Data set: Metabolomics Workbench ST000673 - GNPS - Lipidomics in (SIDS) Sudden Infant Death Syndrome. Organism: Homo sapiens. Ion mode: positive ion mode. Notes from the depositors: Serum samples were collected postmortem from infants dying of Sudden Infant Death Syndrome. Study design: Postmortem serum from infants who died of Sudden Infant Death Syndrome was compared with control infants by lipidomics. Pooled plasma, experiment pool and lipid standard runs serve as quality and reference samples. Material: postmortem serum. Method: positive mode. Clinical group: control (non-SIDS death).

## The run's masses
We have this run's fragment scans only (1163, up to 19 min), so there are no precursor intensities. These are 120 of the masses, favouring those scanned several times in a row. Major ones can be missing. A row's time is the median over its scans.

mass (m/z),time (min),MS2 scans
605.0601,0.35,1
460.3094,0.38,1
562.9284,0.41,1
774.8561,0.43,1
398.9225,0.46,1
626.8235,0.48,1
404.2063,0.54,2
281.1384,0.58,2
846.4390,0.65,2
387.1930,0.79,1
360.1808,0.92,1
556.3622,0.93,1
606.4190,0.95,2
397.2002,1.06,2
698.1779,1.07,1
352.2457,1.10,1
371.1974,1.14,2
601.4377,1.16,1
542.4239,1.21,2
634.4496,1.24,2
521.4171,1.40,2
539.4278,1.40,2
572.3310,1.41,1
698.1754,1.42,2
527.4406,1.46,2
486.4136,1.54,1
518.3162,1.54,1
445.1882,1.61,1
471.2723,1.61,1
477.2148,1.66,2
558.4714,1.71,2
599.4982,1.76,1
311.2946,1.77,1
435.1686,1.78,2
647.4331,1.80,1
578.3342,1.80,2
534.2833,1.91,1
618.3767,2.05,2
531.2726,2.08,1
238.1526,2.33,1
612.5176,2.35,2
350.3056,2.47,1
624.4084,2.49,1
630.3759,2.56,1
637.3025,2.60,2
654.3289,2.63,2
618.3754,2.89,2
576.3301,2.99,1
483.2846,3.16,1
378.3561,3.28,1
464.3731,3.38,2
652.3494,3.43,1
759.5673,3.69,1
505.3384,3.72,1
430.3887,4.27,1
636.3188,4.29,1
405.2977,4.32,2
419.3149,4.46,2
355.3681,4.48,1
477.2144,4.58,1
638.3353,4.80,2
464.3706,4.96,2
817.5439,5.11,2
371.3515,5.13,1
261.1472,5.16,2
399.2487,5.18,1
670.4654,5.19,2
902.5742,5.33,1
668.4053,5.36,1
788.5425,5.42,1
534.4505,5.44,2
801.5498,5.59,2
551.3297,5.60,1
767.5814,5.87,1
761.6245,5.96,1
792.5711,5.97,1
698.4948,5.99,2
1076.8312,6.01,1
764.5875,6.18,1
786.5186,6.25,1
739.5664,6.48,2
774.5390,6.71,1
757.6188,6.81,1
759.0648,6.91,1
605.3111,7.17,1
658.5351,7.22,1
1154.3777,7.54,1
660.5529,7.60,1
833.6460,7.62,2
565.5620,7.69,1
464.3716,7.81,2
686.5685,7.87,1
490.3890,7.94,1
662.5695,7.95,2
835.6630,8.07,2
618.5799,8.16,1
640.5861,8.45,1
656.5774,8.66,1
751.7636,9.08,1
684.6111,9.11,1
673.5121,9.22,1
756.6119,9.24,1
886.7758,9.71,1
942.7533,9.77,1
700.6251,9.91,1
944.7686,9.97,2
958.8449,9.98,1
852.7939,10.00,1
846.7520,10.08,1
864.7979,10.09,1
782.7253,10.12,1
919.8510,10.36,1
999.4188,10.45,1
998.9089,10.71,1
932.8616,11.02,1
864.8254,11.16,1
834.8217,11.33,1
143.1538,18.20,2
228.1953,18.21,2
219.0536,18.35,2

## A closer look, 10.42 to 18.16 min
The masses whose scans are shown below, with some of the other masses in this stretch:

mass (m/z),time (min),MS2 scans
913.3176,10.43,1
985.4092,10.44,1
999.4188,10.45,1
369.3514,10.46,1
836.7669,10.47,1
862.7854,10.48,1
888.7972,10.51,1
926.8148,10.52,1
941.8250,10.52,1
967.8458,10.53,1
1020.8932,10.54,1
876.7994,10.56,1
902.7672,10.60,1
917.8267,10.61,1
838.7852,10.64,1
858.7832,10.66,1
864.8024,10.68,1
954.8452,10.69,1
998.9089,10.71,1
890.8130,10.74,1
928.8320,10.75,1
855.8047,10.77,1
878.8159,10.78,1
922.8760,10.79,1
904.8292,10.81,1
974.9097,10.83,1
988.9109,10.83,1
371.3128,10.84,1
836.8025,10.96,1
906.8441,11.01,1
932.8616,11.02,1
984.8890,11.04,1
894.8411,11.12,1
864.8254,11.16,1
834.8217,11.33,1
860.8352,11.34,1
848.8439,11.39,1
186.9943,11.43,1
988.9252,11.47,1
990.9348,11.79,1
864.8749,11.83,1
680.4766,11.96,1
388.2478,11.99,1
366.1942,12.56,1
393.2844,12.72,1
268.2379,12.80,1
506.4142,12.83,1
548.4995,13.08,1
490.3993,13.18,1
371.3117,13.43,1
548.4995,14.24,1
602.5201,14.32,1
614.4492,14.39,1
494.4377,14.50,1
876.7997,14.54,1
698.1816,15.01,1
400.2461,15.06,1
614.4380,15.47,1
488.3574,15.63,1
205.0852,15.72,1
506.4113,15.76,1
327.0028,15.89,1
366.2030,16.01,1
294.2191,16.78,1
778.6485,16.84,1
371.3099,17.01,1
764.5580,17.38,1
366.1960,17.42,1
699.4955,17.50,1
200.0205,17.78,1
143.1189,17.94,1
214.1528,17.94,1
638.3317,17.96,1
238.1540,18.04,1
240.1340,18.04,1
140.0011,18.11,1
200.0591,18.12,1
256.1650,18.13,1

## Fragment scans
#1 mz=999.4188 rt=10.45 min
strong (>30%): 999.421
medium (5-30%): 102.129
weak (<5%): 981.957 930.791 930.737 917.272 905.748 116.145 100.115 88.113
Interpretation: By mass alone: 102.129 C6H16N+, 88.113 C5H14N+.

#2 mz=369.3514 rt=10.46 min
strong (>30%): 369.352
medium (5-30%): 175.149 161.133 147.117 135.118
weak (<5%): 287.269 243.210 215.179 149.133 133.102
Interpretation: The ion is C27H45+.

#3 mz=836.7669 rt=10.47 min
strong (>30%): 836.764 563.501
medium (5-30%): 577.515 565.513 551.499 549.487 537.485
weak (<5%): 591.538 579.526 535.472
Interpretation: Level 3: TG 49:1 | C52H98O6 | [M+NH4]+.

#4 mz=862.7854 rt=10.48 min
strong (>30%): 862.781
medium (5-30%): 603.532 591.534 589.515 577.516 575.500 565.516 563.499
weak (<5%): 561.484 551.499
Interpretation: Lipid: TG 51:2 (C54H100O6, [M+NH4]+).

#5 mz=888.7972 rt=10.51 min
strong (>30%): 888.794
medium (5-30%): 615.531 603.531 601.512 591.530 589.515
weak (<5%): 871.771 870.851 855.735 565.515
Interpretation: Lipid: TG 53:3 (C56H102O6, [M+NH4]+). Sum composition; the individual chains are not resolved.

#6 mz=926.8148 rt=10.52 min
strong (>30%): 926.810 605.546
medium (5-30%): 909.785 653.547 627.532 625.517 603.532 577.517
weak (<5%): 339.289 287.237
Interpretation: Lipid: TG 56:5 (C59H104O6, [M+NH4]+).

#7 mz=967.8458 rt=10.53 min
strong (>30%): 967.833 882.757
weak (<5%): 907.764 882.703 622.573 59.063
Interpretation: Best ion formula, uncertain: C61H111N2O6+. Another ion of the same compound would help confirm this.

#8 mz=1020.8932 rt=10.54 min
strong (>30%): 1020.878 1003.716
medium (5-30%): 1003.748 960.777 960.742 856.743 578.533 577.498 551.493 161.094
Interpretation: Best ion formula, uncertain: C66H118NO6+.

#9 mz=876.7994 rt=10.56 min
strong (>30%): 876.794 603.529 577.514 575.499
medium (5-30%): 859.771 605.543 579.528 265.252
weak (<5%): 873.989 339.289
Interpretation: Lipid: TG 52:2 (C55H102O6, [M+NH4]+). Only the total of carbons and double bonds is known.

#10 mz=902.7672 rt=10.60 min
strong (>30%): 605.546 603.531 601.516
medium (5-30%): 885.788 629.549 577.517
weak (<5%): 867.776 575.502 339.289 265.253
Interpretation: Best ion formula, uncertain: C54H105NNaO7+. Another ion of the same compound would help confirm this.

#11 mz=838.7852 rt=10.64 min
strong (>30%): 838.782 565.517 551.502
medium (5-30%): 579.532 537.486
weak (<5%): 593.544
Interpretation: Lipid: TG 49:0 (C52H100O6, [M+NH4]+).

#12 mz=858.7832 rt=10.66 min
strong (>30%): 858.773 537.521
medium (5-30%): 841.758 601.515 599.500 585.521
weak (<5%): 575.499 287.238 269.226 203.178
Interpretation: Best ion formula, uncertain: C55H104NO5+.

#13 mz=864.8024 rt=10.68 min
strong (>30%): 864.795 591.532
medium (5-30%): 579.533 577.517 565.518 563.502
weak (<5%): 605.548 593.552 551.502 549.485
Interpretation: [M+NH4]+ of TG 51:1, C54H102O6 (rule-based lipid annotation).

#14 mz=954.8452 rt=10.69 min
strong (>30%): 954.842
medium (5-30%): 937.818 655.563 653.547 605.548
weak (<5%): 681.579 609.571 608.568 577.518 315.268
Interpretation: triacylglycerol; TG 58:5; C61H108O6; [M+NH4]+.

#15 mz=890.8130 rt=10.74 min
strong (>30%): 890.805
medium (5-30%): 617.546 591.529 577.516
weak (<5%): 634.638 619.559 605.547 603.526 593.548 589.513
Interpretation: Precursor ion composition C56H108NO6+; no structure assigned.

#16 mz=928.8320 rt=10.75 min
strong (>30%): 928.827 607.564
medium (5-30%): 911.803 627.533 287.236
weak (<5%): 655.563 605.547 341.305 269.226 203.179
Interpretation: [M+NH4]+ of TG 56:4, C59H106O6 (rule-based lipid annotation).

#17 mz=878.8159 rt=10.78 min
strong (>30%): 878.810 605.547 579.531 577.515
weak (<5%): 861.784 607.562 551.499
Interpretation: Level 3: TG 52:1 | C55H104O6 | [M+NH4]+.

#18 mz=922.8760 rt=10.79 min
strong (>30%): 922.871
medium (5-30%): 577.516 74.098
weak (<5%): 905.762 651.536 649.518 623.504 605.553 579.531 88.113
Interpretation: Best ion formula, uncertain: C58H116NO6+.

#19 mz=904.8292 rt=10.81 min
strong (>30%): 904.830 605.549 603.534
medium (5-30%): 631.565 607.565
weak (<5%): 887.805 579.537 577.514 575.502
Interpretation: Lipid: TG 54:2 (C57H106O6, [M+NH4]+).

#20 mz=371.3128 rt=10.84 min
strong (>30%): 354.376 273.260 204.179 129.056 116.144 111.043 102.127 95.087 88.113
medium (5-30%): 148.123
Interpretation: Best ion formula, uncertain: C22H43O4+. This spectrum alone may not be enough to confirm it.

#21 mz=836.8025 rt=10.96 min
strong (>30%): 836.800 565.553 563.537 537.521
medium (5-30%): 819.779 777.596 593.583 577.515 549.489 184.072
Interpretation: Best ion formula, uncertain: C53H106NO5+.

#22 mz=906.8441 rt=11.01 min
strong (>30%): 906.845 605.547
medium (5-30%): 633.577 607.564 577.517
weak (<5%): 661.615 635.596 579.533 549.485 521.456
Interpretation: triacylglycerol; TG 54:1; C57H108O6; [M+NH4]+.

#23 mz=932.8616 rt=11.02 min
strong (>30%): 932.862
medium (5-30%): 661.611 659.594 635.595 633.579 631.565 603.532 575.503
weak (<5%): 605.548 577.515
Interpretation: triacylglycerol; TG 56:2; C59H110O6; [M+NH4]+.

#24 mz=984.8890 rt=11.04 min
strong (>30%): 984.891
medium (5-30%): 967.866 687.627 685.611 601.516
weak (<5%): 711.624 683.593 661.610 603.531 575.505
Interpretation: Lipid: TG 60:4 (C63H114O6, [M+NH4]+).

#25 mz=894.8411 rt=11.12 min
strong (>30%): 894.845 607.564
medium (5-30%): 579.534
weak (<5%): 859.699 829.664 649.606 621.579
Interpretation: Lipid: TG 53:0 (C56H108O6, [M+NH4]+).

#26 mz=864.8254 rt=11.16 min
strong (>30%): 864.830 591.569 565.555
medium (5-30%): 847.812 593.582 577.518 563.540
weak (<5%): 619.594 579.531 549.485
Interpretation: Best ion formula, uncertain: C55H108NO5+.

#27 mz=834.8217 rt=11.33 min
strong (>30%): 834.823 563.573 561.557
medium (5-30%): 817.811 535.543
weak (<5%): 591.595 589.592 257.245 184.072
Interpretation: Best ion formula, uncertain: C54H108NO4+.

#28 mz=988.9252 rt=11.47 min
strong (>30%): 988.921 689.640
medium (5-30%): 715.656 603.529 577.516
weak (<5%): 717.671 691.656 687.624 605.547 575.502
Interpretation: Level 3: TG 60:2 | C63H118O6 | [M+NH4]+.

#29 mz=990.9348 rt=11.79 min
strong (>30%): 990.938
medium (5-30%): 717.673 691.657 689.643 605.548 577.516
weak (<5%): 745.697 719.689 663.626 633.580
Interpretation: [M+NH4]+ of TG 60:1, C63H120O6 (rule-based lipid annotation).

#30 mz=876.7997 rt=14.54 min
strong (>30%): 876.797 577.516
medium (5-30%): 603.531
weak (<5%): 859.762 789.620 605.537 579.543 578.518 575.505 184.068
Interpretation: triacylglycerol; TG 52:2; C55H102O6; [M+NH4]+.

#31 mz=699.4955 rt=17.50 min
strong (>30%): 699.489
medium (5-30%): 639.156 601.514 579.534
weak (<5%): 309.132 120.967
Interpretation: C37H73NaO8P+; most likely C37H73O8P as [M+Na]+. No structure assigned. Class: Glycerophospholipids.

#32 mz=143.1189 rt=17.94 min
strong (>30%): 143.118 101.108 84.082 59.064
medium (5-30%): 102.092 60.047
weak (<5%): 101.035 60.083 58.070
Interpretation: The ion is C7H15N2O+.

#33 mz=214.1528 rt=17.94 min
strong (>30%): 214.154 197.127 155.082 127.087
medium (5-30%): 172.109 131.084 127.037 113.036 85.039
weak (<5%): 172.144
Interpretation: Best ion formula, uncertain: C10H20N3O2+.

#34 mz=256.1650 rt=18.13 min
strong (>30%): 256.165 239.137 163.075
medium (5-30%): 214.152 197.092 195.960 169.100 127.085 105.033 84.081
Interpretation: Best ion formula, uncertain: C12H22N3O3+.

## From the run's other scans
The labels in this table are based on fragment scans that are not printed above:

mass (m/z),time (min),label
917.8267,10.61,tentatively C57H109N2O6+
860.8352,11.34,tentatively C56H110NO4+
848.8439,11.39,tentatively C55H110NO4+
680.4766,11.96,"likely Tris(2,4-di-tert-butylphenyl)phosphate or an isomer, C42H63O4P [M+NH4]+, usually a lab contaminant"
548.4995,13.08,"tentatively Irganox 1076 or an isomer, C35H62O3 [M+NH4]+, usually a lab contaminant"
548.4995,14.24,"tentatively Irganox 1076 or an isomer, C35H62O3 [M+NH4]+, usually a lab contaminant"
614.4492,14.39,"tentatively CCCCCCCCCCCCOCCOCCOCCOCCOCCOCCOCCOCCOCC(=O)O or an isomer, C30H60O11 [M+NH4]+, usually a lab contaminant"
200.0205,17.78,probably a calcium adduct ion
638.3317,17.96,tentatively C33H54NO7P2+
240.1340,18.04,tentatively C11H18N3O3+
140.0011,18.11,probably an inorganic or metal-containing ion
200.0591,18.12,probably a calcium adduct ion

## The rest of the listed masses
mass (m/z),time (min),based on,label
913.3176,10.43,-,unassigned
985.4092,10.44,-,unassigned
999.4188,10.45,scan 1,unassigned
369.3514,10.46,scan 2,C27H45+
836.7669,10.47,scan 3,"TG 49:1, C52H98O6 [M+NH4]+"
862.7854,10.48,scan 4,"TG 51:2, C54H100O6 [M+NH4]+"
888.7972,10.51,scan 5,"TG 53:3, C56H102O6 [M+NH4]+"
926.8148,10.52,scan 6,"TG 56:5, C59H104O6 [M+NH4]+"
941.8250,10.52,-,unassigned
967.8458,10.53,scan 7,tentatively C61H111N2O6+
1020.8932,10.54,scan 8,tentatively C66H118NO6+
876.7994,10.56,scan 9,"TG 52:2, C55H102O6 [M+NH4]+"
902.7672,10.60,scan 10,tentatively C54H105NNaO7+
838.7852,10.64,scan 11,"TG 49:0, C52H100O6 [M+NH4]+"
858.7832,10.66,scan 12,tentatively C55H104NO5+
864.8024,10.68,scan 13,"TG 51:1, C54H102O6 [M+NH4]+"
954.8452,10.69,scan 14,"TG 58:5, C61H108O6 [M+NH4]+"
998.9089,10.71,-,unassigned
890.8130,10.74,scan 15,C56H108NO6+
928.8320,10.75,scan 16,"TG 56:4, C59H106O6 [M+NH4]+"
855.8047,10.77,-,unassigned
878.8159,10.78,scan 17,"TG 52:1, C55H104O6 [M+NH4]+"
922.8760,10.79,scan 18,tentatively C58H116NO6+
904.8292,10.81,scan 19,"TG 54:2, C57H106O6 [M+NH4]+"
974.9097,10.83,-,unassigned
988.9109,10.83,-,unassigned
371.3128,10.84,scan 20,tentatively C22H43O4+
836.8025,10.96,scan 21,tentatively C53H106NO5+
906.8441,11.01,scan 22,"TG 54:1, C57H108O6 [M+NH4]+"
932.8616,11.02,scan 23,"TG 56:2, C59H110O6 [M+NH4]+"
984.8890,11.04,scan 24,"TG 60:4, C63H114O6 [M+NH4]+"
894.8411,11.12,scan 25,"TG 53:0, C56H108O6 [M+NH4]+"
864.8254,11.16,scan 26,perhaps an isotope peak of C55H108NO5+
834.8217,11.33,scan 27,tentatively C54H108NO4+
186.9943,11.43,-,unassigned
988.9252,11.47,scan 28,"TG 60:2, C63H118O6 [M+NH4]+"
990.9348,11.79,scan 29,"TG 60:1, C63H120O6 [M+NH4]+"
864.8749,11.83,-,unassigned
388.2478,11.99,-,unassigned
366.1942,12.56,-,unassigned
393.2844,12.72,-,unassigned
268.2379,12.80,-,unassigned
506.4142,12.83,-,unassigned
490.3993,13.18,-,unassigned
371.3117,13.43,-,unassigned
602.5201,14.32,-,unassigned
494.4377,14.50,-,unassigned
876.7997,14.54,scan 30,"TG 52:2, C55H102O6 [M+NH4]+"
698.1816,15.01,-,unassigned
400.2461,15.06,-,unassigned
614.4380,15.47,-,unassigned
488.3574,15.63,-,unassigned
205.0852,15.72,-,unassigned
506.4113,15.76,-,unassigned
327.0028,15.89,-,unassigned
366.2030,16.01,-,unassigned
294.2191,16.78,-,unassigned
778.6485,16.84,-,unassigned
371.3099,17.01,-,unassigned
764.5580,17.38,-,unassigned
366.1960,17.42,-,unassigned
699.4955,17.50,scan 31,probably C37H73O8P [M+Na]+
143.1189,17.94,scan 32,C7H15N2O+
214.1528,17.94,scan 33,tentatively C10H20N3O2+
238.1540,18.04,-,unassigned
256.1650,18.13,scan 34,tentatively C12H22N3O3+